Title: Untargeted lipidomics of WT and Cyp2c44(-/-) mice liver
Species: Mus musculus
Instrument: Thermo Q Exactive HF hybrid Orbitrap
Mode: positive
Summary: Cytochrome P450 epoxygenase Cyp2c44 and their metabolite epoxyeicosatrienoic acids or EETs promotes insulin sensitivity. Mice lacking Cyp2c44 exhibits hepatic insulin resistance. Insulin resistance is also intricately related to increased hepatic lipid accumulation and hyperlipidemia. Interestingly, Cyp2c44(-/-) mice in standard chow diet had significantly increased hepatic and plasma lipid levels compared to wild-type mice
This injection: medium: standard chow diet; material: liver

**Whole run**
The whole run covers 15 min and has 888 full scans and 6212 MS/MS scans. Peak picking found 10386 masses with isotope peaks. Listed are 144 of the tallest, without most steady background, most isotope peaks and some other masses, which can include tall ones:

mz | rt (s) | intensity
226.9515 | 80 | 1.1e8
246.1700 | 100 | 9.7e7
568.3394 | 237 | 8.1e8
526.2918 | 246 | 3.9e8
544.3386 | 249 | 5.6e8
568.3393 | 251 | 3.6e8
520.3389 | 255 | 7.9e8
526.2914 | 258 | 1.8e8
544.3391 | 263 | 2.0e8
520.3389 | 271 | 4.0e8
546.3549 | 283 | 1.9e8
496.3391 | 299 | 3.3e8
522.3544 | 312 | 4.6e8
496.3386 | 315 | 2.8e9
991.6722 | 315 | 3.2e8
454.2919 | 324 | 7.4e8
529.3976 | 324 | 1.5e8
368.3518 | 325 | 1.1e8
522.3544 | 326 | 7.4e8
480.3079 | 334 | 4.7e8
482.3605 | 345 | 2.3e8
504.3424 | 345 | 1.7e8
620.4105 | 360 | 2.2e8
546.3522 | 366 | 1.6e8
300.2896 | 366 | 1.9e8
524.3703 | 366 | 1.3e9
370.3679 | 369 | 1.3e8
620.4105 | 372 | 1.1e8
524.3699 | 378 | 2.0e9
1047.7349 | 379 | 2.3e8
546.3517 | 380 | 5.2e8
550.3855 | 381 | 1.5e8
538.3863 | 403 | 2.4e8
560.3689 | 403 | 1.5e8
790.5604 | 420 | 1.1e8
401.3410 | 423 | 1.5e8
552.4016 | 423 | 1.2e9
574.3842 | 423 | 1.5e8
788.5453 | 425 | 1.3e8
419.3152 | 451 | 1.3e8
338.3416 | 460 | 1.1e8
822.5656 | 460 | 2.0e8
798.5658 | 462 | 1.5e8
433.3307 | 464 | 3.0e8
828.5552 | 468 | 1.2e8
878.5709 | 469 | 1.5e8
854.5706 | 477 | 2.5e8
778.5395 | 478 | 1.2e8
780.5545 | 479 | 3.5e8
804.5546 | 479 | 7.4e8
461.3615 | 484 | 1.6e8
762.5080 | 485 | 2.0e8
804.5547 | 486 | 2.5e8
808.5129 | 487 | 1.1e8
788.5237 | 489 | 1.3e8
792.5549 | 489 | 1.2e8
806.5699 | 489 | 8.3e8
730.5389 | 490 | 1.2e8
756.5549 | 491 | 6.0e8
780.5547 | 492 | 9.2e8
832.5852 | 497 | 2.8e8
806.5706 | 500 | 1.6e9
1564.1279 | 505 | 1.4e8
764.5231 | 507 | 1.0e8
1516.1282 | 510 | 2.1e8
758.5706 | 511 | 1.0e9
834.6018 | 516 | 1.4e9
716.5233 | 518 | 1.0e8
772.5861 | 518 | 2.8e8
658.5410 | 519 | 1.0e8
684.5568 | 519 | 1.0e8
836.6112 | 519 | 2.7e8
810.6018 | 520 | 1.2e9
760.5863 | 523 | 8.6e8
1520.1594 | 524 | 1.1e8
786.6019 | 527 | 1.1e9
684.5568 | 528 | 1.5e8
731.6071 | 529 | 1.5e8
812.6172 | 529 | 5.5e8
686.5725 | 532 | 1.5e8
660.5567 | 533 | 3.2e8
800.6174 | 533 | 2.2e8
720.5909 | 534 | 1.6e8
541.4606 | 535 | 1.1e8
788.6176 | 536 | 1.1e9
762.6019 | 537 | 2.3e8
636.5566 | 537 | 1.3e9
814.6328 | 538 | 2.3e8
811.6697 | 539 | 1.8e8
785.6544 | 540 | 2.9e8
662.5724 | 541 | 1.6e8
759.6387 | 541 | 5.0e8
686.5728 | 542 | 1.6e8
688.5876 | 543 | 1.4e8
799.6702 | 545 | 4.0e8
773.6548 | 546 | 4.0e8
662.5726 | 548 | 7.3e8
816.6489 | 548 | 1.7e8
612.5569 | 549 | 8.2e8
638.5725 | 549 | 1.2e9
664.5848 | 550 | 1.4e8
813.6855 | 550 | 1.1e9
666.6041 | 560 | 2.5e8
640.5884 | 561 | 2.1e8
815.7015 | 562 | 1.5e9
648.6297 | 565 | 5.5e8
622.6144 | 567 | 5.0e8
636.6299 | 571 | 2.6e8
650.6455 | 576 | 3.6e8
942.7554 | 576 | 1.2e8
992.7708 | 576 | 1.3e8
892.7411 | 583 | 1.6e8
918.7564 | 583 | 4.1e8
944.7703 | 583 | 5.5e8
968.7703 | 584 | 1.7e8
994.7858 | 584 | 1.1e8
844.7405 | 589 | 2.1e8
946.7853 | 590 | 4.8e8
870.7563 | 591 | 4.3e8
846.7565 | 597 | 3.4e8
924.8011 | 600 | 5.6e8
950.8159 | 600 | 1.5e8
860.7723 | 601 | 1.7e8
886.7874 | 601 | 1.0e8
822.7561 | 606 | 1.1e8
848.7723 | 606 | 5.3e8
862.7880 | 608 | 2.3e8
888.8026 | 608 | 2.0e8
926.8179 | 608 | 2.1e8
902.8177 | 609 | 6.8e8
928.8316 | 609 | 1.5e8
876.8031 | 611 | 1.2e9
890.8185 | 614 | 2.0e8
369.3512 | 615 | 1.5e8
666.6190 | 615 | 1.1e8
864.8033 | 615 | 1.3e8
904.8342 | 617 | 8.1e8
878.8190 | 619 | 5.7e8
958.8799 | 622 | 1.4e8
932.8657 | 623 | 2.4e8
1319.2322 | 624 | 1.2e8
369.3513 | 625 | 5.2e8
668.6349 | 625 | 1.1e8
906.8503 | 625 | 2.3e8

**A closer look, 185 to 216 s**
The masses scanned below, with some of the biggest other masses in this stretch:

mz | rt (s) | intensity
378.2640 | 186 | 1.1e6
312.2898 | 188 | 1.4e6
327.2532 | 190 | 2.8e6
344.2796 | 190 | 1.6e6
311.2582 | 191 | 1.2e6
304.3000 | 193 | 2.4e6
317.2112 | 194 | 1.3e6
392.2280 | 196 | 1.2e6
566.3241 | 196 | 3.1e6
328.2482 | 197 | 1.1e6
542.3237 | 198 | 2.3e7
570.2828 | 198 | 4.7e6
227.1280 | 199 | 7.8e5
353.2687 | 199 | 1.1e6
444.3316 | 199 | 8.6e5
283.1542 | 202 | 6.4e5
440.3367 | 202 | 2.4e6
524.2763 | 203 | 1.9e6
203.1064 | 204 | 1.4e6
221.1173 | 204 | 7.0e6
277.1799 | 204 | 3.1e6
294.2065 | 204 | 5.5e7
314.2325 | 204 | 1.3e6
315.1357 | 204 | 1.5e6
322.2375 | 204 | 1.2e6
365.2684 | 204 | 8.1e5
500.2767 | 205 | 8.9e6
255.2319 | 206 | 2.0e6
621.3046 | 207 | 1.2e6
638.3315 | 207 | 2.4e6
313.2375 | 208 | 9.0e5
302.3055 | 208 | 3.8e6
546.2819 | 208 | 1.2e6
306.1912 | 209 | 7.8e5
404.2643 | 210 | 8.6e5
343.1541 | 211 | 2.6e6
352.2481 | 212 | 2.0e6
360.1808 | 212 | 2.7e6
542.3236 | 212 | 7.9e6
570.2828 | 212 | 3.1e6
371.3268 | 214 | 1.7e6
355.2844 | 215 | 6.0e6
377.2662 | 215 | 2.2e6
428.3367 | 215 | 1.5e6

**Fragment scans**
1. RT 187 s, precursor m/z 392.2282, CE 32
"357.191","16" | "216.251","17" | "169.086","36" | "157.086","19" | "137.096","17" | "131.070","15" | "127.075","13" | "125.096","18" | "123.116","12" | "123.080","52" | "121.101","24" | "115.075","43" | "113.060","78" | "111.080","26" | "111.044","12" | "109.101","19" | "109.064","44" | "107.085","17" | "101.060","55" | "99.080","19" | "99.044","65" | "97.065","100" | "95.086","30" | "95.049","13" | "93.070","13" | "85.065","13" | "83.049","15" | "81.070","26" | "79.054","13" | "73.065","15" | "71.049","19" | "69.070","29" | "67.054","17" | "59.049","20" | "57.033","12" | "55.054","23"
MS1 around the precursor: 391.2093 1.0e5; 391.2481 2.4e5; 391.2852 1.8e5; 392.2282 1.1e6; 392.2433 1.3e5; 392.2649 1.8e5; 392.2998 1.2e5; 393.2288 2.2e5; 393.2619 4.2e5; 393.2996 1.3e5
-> Mass differences fit H2O + NH3 to 357.191. Candidate ion formulas, none certain: C18H34NO8+, score 0.76; C22H34NO3S+, score 0.12; C19H38NO3S2+, score 0.09. Assuming C18H34NO8+: peaks explained: 357.191 C18H29O7+, 169.086 C9H13O3+, 157.086 C8H13O3+, 137.096 C9H13O+, 131.070 C6H11O3+, 127.075 C7H11O2+, 125.096 C8H13O+, 115.075 C6H11O2+, 113.060 C6H9O2+, 111.080 C7H11O+, 111.044 C6H7O2+, 109.101 C8H13+, 109.064 C7H9O+, 107.085 C8H11+, 101.060 C5H9O2+, 99.080 C6H11O+, 99.044 C5H7O2+, 97.065 C6H9O+, 95.086 C7H11+, 95.049 C6H7O+, 93.070 C7H9+, 85.065 C5H9O+, 83.049 C5H7O+, 81.070 C6H9+, 79.054 C6H7+, 73.065 C4H9O+, 71.049 C4H7O+, 69.070 C5H9+, 67.054 C5H7+, 59.049 C3H7O+, 57.033 C3H5O+, 55.054 C4H7+. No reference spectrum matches.

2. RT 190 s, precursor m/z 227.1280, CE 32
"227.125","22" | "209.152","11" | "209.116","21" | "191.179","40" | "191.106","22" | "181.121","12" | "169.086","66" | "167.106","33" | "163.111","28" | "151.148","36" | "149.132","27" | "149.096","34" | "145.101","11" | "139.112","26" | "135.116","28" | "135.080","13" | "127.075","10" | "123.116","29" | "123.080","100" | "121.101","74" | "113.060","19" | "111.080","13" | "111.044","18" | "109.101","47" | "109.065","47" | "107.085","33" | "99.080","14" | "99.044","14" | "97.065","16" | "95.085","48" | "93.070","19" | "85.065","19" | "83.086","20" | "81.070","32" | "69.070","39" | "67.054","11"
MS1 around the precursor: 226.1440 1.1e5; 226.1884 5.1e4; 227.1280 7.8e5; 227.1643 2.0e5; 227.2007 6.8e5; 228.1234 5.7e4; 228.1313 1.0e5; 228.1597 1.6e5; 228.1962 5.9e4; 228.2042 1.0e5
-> Likely formula C12H18O4 ([M+H]+, ion C12H19O4+). (p = 0.75) The spectrum may be mixed.
Fragment ions: 227.125 C12H19O4+ precursor; 209.116 C12H17O3+ (loss of H2O); 191.106 C12H15O2+ (loss of 2 H2O); 181.121 C11H17O2+ (loss of CH2O2); 169.086 C9H13O3+ (loss of C3H6O); 167.106 C10H15O2+ (loss of C2H4O2); 163.111 C11H15O+ (loss of CH2O2 + H2O); 149.132 C11H17+ (loss of CH2O4); 149.096 C10H13O+ (loss of C2H6O3); 145.101 C11H13+; 139.112 C9H15O+ (loss of C3H4O3); 135.116 C10H15+ (loss of C2H4O4); 135.080 C9H11O+ (loss of C3H8O3); 127.075 C7H11O2+; 113.060 C6H9O2+; 111.080 C7H11O+; 111.044 C6H7O2+; 109.101 C8H13+; 109.065 C7H9O+; 107.085 C8H11+; 99.080 C6H11O+; 99.044 C5H7O2+; 97.065 C6H9O+; 95.085 C7H11+; 93.070 C7H9+; 85.065 C5H9O+; 83.086 C6H11+; 81.070 C6H9+; 69.070 C5H9+; 67.054 C5H7+

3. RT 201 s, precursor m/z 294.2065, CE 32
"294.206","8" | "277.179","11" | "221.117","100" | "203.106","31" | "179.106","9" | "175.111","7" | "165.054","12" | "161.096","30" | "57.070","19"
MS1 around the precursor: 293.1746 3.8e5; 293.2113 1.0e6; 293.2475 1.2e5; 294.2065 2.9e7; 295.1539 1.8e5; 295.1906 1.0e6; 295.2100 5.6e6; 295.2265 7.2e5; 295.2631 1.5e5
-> Ion formula C17H28NO3+; adduct and structure open. (p = 1.00). Class: Benzene and substituted derivatives.
Fragment ions: 294.206 C17H28NO3+ precursor; 277.179 C17H25O3+ (loss of NH3); 221.117 C13H17O3+ (loss of C4H11N); 179.106 C11H15O2+; 175.111 C12H15O+; 165.054 C9H9O3+; 161.096 C11H13O+; 57.070 C4H9+

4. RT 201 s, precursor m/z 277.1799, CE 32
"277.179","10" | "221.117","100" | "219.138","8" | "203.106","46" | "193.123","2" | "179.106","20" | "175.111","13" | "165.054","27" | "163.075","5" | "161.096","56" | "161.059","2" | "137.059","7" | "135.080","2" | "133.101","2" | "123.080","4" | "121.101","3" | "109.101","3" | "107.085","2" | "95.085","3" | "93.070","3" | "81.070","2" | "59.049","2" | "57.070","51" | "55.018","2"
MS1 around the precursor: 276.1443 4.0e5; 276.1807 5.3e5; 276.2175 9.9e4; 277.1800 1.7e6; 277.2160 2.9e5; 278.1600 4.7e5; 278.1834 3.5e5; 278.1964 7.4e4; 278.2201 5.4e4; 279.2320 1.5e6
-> Elutes with scan 3, and the two masses fit one molecule, C17H24O3, as [M+NH4]+ there and [M+H]+ here. So this ion is probably C17H25O3+.
Fragment ions: 277.179 C17H25O3+ precursor; 221.117 C13H17O3+ (loss of C4H8); 219.138 C14H19O2+ (loss of C3H6O); 203.106 C13H15O2+ (loss of C4H10O); 179.106 C11H15O2+ (loss of C6H10O); 175.111 C12H15O+; 165.054 C9H9O3+; 163.075 C10H11O2+; 161.096 C11H13O+; 137.059 C8H9O2+; 57.070 C4H9+

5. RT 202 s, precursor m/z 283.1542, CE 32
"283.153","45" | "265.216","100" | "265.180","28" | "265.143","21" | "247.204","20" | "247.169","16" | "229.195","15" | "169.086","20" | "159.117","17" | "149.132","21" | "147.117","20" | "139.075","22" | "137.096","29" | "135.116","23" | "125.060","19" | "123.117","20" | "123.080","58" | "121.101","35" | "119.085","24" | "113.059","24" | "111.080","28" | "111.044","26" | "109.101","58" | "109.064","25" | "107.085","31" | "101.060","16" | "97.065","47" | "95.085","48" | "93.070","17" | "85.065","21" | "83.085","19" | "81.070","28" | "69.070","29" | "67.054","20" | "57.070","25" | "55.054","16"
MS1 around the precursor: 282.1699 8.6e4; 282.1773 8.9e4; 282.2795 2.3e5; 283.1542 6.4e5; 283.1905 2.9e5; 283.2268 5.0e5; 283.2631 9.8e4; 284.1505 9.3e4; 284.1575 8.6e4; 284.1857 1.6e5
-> Likely formula C15H22O5 ([M+H]+, ion C15H23O5+). (p = 0.76) The spectrum may be mixed.
Fragment ions: 283.153 C15H23O5+ precursor; 265.143 C15H21O4+ (loss of H2O); 169.086 C9H13O3+; 159.117 C12H15+; 149.132 C11H17+; 147.117 C11H15+; 139.075 C8H11O2+; 137.096 C9H13O+; 135.116 C10H15+; 125.060 C7H9O2+; 119.085 C9H11+; 113.059 C6H9O2+; 111.080 C7H11O+; 111.044 C6H7O2+; 109.101 C8H13+; 109.064 C7H9O+; 107.085 C8H11+; 101.060 C5H9O2+; 97.065 C6H9O+; 95.085 C7H11+; 93.070 C7H9+; 85.065 C5H9O+; 83.085 C6H11+; 81.070 C6H9+; 69.070 C5H9+; 67.054 C5H7+; 57.070 C4H9+; 55.054 C4H7+

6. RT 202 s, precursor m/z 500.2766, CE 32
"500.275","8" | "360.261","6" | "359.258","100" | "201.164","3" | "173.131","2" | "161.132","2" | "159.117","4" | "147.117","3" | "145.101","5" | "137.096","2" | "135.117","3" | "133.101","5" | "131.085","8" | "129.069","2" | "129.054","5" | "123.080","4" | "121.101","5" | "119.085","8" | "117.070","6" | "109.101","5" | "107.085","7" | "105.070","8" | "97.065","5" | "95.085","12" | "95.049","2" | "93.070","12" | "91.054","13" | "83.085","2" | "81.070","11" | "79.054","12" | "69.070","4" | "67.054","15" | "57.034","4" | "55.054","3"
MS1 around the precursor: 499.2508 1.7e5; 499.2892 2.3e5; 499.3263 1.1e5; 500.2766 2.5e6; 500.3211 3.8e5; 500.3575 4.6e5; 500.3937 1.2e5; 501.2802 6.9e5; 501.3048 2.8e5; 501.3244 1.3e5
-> lysophosphatidylethanolamine; LPE 20:5; C25H42NO7P; [M+H]+.
Fragment ions: 500.275 C25H43NO7P+ precursor; 359.258 C23H35O3+; 145.101 C11H13+; 133.101 C10H13+; 131.085 C10H11+; 129.054 C6H9O3+; 119.085 C9H11+; 117.070 C9H9+; 109.101 C8H13+; 107.085 C8H11+; 105.070 C8H9+; 97.065 C6H9O+; 95.085 C7H11+; 93.070 C7H9+; 91.054 C7H7+; 81.070 C6H9+; 79.054 C6H7+; 69.070 C5H9+; 67.054 C5H7+

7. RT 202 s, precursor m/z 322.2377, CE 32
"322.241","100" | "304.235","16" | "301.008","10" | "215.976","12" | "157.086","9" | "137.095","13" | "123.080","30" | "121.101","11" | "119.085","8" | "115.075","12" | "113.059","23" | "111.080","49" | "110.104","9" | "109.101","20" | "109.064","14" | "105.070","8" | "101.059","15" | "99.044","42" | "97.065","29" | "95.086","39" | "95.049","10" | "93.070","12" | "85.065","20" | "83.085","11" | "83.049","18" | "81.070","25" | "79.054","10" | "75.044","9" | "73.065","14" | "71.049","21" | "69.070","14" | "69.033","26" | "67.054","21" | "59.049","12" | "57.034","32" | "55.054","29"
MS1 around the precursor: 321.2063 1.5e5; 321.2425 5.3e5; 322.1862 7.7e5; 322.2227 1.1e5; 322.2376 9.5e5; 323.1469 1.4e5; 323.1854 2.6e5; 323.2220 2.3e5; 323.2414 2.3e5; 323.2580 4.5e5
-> Low-mass fragments fit 119.085 C9H11+, 109.101 C8H13+, 105.070 C8H9+, 95.086 C7H11+, 93.070 C7H9+, 83.085 C6H11+, 81.070 C6H9+, 79.054 C6H7+, 75.044 C3H7O2+, 69.070 C5H9+, 67.054 C5H7+, 59.049 C3H7O+, 57.034 C3H5O+, 55.054 C4H7+. No confident formula. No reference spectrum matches. The spectrum may be mixed.

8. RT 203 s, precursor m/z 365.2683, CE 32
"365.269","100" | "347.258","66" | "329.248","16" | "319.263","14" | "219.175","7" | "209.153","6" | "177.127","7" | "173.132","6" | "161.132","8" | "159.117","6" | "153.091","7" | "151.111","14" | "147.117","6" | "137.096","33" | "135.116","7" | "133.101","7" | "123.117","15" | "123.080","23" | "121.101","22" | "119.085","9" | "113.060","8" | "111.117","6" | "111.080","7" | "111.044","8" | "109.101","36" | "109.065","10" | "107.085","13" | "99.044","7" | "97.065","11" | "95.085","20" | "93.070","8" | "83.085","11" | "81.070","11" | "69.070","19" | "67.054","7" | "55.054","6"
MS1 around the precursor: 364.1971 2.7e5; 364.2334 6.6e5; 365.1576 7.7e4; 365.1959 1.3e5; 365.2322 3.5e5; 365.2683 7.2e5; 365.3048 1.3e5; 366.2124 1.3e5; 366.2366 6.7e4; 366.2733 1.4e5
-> Ion formula C22H37O4+; adduct and structure open. (p = 0.99).
Fragment ions: 365.269 C22H37O4+ precursor; 347.258 C22H35O3+ (loss of H2O); 329.248 C22H33O2+ (loss of 2 H2O); 319.263 C21H35O2+ (loss of CH2O2); 219.175 C15H23O+; 209.153 C13H21O2+; 177.127 C12H17O+; 173.132 C13H17+; 161.132 C12H17+; 159.117 C12H15+; 153.091 C9H13O2+; 151.111 C10H15O+; 147.117 C11H15+; 137.096 C9H13O+; 135.116 C10H15+; 133.101 C10H13+; 119.085 C9H11+; 113.060 C6H9O2+; 111.117 C8H15+; 111.080 C7H11O+; 111.044 C6H7O2+; 109.101 C8H13+; 109.065 C7H9O+; 107.085 C8H11+; 99.044 C5H7O2+; 97.065 C6H9O+; 95.085 C7H11+; 93.070 C7H9+; 83.085 C6H11+; 81.070 C6H9+; 69.070 C5H9+; 67.054 C5H7+; 55.054 C4H7+

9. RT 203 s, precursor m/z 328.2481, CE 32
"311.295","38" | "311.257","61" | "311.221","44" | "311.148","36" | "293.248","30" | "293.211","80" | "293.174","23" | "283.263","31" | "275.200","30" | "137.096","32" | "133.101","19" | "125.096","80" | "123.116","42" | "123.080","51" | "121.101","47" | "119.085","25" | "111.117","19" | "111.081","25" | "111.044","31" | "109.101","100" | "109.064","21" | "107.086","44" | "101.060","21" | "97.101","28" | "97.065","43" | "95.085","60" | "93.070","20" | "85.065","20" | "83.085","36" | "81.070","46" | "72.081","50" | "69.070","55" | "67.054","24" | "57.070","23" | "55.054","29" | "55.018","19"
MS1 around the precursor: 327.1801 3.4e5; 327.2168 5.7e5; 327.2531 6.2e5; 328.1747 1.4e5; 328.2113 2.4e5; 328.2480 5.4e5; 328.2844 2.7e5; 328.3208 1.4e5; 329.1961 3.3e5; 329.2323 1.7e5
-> Ion formula C18H34NO4+; adduct and structure open. (p = 0.99).
Fragment ions: 311.221 C18H31O4+ (loss of NH3); 293.211 C18H29O3+ (loss of H2O + NH3); 275.200 C18H27O2+ (loss of 2 H2O + NH3); 137.096 C9H13O+; 133.101 C10H13+; 125.096 C8H13O+; 119.085 C9H11+; 111.117 C8H15+; 111.081 C7H11O+; 111.044 C6H7O2+; 109.101 C8H13+; 109.064 C7H9O+; 107.086 C8H11+; 101.060 C5H9O2+; 97.101 C7H13+; 97.065 C6H9O+; 95.085 C7H11+; 93.070 C7H9+; 85.065 C5H9O+; 83.085 C6H11+; 81.070 C6H9+; 69.070 C5H9+; 67.054 C5H7+; 57.070 C4H9+; 55.054 C4H7+; 55.018 C3H3O+

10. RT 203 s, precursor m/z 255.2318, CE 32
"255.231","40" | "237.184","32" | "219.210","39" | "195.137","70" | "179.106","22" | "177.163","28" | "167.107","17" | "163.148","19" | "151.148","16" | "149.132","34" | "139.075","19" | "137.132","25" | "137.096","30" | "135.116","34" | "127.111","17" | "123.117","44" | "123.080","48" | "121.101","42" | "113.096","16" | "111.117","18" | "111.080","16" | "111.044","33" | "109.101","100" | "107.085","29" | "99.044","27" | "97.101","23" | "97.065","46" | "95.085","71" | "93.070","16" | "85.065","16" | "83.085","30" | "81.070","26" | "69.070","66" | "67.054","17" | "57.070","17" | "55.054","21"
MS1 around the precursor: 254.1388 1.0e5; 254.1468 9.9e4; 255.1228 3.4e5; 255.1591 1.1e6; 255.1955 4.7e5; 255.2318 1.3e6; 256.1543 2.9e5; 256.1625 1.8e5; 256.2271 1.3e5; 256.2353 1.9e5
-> Likely formula C16H30O2 ([M+H]+, ion C16H31O2+). (p = 0.87) The spectrum may be mixed.
Fragment ions: 255.231 C16H31O2+ precursor; 219.210 C16H27+ (loss of 2 H2O); 177.163 C13H21+; 151.148 C11H19+; 137.132 C10H17+; 137.096 C9H13O+; 135.116 C10H15+; 127.111 C8H15O+; 113.096 C7H13O+; 111.117 C8H15+; 111.080 C7H11O+; 109.101 C8H13+; 107.085 C8H11+; 99.044 C5H7O2+; 97.101 C7H13+; 97.065 C6H9O+; 95.085 C7H11+; 93.070 C7H9+; 85.065 C5H9O+; 83.085 C6H11+; 81.070 C6H9+; 69.070 C5H9+; 67.054 C5H7+; 57.070 C4H9+; 55.054 C4H7+

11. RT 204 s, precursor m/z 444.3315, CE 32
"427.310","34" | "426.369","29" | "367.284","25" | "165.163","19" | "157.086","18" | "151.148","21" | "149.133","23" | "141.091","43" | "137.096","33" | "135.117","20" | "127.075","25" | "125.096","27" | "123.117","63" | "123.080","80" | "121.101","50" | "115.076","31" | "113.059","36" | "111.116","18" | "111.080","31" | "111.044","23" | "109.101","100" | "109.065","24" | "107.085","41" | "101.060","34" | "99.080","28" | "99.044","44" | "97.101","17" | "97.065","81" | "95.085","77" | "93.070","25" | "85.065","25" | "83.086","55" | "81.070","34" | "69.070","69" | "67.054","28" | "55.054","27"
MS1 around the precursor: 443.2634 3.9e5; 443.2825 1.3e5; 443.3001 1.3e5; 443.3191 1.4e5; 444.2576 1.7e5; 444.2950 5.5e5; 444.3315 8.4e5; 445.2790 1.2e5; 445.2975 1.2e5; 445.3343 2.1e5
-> Likely formula C24H42O6 ([M+NH4]+, ion C24H46NO6+). (p = 0.93).
Fragment ions: 367.284 C22H39O4+ (loss of C2H7NO2); 165.163 C12H21+; 157.086 C8H13O3+; 151.148 C11H19+; 149.133 C11H17+; 141.091 C8H13O2+; 137.096 C9H13O+; 135.117 C10H15+; 127.075 C7H11O2+; 125.096 C8H13O+; 115.076 C6H11O2+; 113.059 C6H9O2+; 111.116 C8H15+; 111.080 C7H11O+; 111.044 C6H7O2+; 109.101 C8H13+; 109.065 C7H9O+; 107.085 C8H11+; 101.060 C5H9O2+; 99.080 C6H11O+; 99.044 C5H7O2+; 97.101 C7H13+; 97.065 C6H9O+; 95.085 C7H11+; 93.070 C7H9+; 85.065 C5H9O+; 83.086 C6H11+; 81.070 C6H9+; 69.070 C5H9+; 67.054 C5H7+; 55.054 C4H7+

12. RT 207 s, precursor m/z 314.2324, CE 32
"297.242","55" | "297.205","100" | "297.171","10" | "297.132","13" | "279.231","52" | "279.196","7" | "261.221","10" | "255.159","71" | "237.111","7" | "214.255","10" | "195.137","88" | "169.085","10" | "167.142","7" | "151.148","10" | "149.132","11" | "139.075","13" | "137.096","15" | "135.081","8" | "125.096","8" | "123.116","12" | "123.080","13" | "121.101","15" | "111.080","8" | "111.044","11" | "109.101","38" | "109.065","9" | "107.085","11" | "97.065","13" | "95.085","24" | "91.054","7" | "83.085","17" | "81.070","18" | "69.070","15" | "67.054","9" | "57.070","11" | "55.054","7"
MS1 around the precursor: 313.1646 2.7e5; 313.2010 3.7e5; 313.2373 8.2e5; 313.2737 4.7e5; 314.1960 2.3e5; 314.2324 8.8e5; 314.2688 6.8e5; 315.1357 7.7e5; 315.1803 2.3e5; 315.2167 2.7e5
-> Likely formula C17H28O4 ([M+NH4]+, ion C17H32NO4+). (p = 0.85) The spectrum may be mixed.
Fragment ions: 297.205 C17H29O4+ (loss of NH3); 279.196 C17H27O3+ (loss of H2O + NH3); 255.159 C14H23O4+ (loss of C3H9N); 195.137 C12H19O2+; 169.085 C9H13O3+; 167.142 C11H19O+; 151.148 C11H19+; 149.132 C11H17+; 139.075 C8H11O2+; 137.096 C9H13O+; 135.081 C9H11O+; 125.096 C8H13O+; 111.080 C7H11O+; 111.044 C6H7O2+; 109.101 C8H13+; 109.065 C7H9O+; 107.085 C8H11+; 97.065 C6H9O+; 95.085 C7H11+; 91.054 C7H7+; 83.085 C6H11+; 81.070 C6H9+; 69.070 C5H9+; 67.054 C5H7+; 57.070 C4H9+; 55.054 C4H7+

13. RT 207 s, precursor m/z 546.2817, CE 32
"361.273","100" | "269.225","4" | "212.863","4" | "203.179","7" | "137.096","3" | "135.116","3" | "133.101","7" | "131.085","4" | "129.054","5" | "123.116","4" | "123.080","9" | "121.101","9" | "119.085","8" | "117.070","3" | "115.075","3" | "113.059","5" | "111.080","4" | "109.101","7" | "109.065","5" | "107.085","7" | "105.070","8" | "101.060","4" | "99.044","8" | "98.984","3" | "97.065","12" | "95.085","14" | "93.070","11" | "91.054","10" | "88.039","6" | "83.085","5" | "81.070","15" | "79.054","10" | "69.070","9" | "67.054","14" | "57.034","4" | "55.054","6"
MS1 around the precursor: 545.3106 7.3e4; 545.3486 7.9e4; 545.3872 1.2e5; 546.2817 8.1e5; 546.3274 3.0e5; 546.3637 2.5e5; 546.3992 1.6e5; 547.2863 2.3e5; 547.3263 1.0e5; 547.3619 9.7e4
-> Ion formula C26H45NO9P+; adduct and structure open. (p = 0.99).
Fragment ions: 361.273 C23H37O3+; 203.179 C15H23+; 133.101 C10H13+; 129.054 C6H9O3+; 119.085 C9H11+; 113.059 C6H9O2+; 111.080 C7H11O+; 109.101 C8H13+; 109.065 C7H9O+; 107.085 C8H11+; 105.070 C8H9+; 101.060 C5H9O2+; 99.044 C5H7O2+; 97.065 C6H9O+; 95.085 C7H11+; 93.070 C7H9+; 91.054 C7H7+; 88.039 C3H6NO2+; 83.085 C6H11+; 81.070 C6H9+; 79.054 C6H7+; 69.070 C5H9+; 67.054 C5H7+; 55.054 C4H7+

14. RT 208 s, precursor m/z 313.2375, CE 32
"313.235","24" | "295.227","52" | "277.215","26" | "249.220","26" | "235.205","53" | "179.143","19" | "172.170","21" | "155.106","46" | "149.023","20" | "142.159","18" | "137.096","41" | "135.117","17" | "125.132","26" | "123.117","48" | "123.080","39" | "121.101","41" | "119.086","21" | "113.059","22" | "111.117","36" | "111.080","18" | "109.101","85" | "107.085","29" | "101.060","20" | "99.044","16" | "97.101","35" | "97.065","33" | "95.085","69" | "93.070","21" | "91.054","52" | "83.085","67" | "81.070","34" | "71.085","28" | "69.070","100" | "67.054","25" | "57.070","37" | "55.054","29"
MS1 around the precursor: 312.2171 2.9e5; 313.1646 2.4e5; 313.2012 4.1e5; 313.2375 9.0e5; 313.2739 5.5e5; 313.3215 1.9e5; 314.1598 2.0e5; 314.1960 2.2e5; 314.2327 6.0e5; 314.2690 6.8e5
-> Ion formula C18H33O4+; adduct and structure open. (p = 0.99).
Fragment ions: 313.235 C18H33O4+ precursor; 295.227 C18H31O3+ (loss of H2O); 277.215 C18H29O2+ (loss of 2 H2O); 249.220 C17H29O+ (loss of CH2O2 + H2O); 235.205 C16H27O+ (loss of C2H6O3); 179.143 C12H19O+; 155.106 C9H15O2+; 137.096 C9H13O+; 135.117 C10H15+; 125.132 C9H17+; 119.086 C9H11+; 113.059 C6H9O2+; 111.117 C8H15+; 111.080 C7H11O+; 109.101 C8H13+; 107.085 C8H11+; 101.060 C5H9O2+; 99.044 C5H7O2+; 97.101 C7H13+; 97.065 C6H9O+; 95.085 C7H11+; 93.070 C7H9+; 91.054 C7H7+; 83.085 C6H11+; 81.070 C6H9+; 71.085 C5H11+; 69.070 C5H9+; 67.054 C5H7+; 57.070 C4H9+; 55.054 C4H7+

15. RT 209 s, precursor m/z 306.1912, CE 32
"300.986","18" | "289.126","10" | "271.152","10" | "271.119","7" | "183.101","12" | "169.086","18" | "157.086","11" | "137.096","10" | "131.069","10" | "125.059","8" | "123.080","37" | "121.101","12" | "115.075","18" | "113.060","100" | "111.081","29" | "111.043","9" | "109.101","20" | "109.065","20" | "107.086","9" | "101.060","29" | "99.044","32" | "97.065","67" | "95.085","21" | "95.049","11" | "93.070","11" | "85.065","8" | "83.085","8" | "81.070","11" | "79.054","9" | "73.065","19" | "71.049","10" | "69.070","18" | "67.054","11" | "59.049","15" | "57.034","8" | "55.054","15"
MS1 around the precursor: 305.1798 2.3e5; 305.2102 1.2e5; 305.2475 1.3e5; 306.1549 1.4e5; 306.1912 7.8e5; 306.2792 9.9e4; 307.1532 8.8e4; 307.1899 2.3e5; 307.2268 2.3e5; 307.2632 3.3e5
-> Likely formula C14H24O6 ([M+NH4]+, ion C14H28NO6+). (p = 0.79).
Fragment ions: 157.086 C8H13O3+; 137.096 C9H13O+; 131.069 C6H11O3+; 125.059 C7H9O2+; 115.075 C6H11O2+; 113.060 C6H9O2+; 111.081 C7H11O+; 111.043 C6H7O2+; 109.101 C8H13+; 109.065 C7H9O+; 107.086 C8H11+; 101.060 C5H9O2+; 99.044 C5H7O2+; 97.065 C6H9O+; 95.085 C7H11+; 95.049 C6H7O+; 93.070 C7H9+; 85.065 C5H9O+; 83.085 C6H11+; 81.070 C6H9+; 79.054 C6H7+; 73.065 C4H9O+; 71.049 C4H7O+; 69.070 C5H9+; 67.054 C5H7+; 59.049 C3H7O+; 57.034 C3H5O+; 55.054 C4H7+

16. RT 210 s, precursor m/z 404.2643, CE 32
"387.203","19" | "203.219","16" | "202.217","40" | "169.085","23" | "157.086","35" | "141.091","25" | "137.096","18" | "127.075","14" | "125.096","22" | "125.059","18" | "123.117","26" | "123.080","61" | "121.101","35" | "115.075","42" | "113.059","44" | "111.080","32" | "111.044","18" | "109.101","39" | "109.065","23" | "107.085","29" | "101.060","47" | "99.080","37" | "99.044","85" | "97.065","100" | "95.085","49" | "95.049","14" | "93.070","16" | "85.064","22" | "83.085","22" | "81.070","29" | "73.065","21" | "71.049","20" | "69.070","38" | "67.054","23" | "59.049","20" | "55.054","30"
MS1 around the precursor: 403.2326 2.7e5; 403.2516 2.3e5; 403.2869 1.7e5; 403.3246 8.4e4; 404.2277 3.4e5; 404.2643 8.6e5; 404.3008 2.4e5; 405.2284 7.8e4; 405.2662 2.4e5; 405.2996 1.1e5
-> Ion formula C20H38NO7+; adduct and structure open. (p = 0.97).
Fragment ions: 202.217 C12H28NO+; 169.085 C9H13O3+; 157.086 C8H13O3+; 141.091 C8H13O2+; 137.096 C9H13O+; 127.075 C7H11O2+; 125.096 C8H13O+; 125.059 C7H9O2+; 115.075 C6H11O2+; 113.059 C6H9O2+; 111.080 C7H11O+; 111.044 C6H7O2+; 109.101 C8H13+; 109.065 C7H9O+; 107.085 C8H11+; 101.060 C5H9O2+; 99.080 C6H11O+; 99.044 C5H7O2+; 97.065 C6H9O+; 95.085 C7H11+; 95.049 C6H7O+; 93.070 C7H9+; 85.064 C5H9O+; 83.085 C6H11+; 81.070 C6H9+; 73.065 C4H9O+; 71.049 C4H7O+; 69.070 C5H9+; 67.054 C5H7+; 59.049 C3H7O+; 55.054 C4H7+

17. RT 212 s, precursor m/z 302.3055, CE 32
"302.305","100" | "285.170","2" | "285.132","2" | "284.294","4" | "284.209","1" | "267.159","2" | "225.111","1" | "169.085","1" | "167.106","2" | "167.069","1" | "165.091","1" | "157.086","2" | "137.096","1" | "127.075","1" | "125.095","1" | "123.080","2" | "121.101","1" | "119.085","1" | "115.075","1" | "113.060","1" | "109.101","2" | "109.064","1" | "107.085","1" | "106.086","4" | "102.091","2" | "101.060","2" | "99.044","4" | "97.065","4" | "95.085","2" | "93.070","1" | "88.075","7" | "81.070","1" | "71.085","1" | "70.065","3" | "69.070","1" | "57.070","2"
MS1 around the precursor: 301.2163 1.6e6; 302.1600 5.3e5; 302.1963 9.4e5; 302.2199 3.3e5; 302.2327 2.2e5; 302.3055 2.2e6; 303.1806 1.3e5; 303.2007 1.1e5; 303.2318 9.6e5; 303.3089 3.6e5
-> Ion formula C18H40NO2+; adduct and structure open. (p = 1.00).
Fragment ions: 302.305 C18H40NO2+ precursor; 284.294 C18H38NO+ (loss of H2O); 125.095 C8H13O+; 115.075 C6H11O2+; 109.101 C8H13+; 107.085 C8H11+; 101.060 C5H9O2+; 97.065 C6H9O+; 95.085 C7H11+; 93.070 C7H9+; 81.070 C6H9+; 71.085 C5H11+; 69.070 C5H9+; 57.070 C4H9+

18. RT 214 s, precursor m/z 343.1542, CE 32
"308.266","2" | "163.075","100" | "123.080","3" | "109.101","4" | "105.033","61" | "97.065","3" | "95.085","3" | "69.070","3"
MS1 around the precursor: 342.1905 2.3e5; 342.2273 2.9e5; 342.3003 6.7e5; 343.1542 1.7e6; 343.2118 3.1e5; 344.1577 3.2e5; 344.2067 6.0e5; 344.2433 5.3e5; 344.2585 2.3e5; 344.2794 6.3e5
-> [M+H]+ of C20H22O5; best candidate, uncertain: Di(propylene glycol) dibenzoate, CC(COCC(C)OC(=O)c1ccccc1)OC(=O)c1ccccc1. (p = 0.59). Class: Benzene and substituted derivatives.
Fragment ions: 163.075 C10H11O2+; 109.101 C8H13+; 105.033 C7H5O+
Possible structures for C20H22O5 [M+H]+ (probability): Di(propylene glycol) dibenzoate, CC(COCC(C)OC(=O)c1ccccc1)OC(=O)c1ccccc1: 59%; 2-(2-benzoyloxypropoxy)propyl benzoate, CC(COC(=O)c1ccccc1)OCC(C)OC(=O)c1ccccc1: 11%; 3-(3-benzoyloxypropoxy)propyl benzoate, O=C(OCCCOCCCOC(=O)c1ccccc1)c1ccccc1: 10%; 2-(1-benzoyloxypropan-2-yloxy)propyl benzoate, CC(COC(=O)c1ccccc1)OC(C)COC(=O)c1ccccc1: 9%; not listed: 11%

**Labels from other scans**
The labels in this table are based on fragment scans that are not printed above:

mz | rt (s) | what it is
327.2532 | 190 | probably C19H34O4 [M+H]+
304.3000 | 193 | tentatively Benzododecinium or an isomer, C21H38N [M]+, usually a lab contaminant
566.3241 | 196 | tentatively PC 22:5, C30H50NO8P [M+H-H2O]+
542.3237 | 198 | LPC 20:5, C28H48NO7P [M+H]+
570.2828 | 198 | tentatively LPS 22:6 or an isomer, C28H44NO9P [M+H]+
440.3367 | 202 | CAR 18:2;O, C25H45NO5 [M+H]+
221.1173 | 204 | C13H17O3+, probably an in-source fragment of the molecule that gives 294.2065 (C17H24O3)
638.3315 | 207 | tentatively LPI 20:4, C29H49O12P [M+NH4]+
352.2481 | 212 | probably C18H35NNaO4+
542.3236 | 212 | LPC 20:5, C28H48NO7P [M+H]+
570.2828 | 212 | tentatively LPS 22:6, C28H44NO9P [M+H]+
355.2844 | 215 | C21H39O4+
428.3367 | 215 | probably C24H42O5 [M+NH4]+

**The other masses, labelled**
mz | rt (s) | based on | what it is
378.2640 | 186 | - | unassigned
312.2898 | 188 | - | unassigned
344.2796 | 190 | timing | probably [M+NH4]+ of the molecule that gives 327.2532 (C19H34O4)
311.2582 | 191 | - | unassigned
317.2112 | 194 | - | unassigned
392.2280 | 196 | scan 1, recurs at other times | unassigned (perhaps background, or a peak's tail)
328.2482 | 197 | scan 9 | C18H34NO4+
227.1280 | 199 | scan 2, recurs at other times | probably C12H18O4 [M+H]+ (the spectrum may be mixed) (perhaps background, or a peak's tail)
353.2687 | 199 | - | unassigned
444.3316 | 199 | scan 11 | probably C24H42O6 [M+NH4]+
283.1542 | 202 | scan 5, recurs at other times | probably C15H22O5 [M+H]+ (the spectrum may be mixed) (perhaps background, or a peak's tail)
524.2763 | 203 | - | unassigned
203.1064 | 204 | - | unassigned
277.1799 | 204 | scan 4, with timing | probably [M+H]+ of the molecule that gives 294.2065 (C17H24O3)
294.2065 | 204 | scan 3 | C17H28NO3+, which with 277.1799, 315.1357 and 221.1173 fits [M+NH4]+ of C17H24O3
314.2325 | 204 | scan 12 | probably C17H28O4 [M+NH4]+ (the spectrum may be mixed)
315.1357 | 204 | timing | probably [M+K]+ of the molecule that gives 294.2065 (C17H24O3)
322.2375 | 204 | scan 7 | unassigned
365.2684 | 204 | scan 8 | C22H37O4+
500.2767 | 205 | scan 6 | LPE 20:5, C25H42NO7P [M+H]+
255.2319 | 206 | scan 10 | probably C16H30O2 [M+H]+ (the spectrum may be mixed)
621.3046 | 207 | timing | probably [M+H]+ of the molecule that gives 638.3315 (tentatively LPI 20:4)
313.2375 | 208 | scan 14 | C18H33O4+
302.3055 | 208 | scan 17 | C18H40NO2+
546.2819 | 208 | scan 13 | C26H45NO9P+
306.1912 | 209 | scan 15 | probably C14H24O6 [M+NH4]+
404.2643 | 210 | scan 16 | C20H38NO7+
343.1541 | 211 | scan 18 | tentatively Di(propylene glycol) dibenzoate, C20H22O5 [M+H]+, usually a lab contaminant
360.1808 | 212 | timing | probably [M+NH4]+ of the molecule that gives 343.1541 (tentatively Di(propylene glycol) dibenzoate), usually a lab contaminant
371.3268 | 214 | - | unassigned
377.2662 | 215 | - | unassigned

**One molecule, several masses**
- At 190 s, 2 masses probably come from one molecule, C19H34O4: 327.2532 [M+H]+ and 344.2796 [M+NH4]+.
- At 204 s, 4 masses probably come from one molecule, C17H24O3: 294.2065 [M+NH4]+, 277.1799 [M+H]+, 315.1357 [M+K]+ and 221.1173 fragment.
- At 207 s, 2 masses probably come from one molecule, tentatively LPI 20:4 (C29H49O12P): 638.3315 [M+NH4]+ and 621.3046 [M+H]+.
- At 211 s, 2 masses probably come from one molecule, tentatively Di(propylene glycol) dibenzoate (C20H22O5), usually a lab contaminant: 343.1541 [M+H]+ and 360.1808 [M+NH4]+.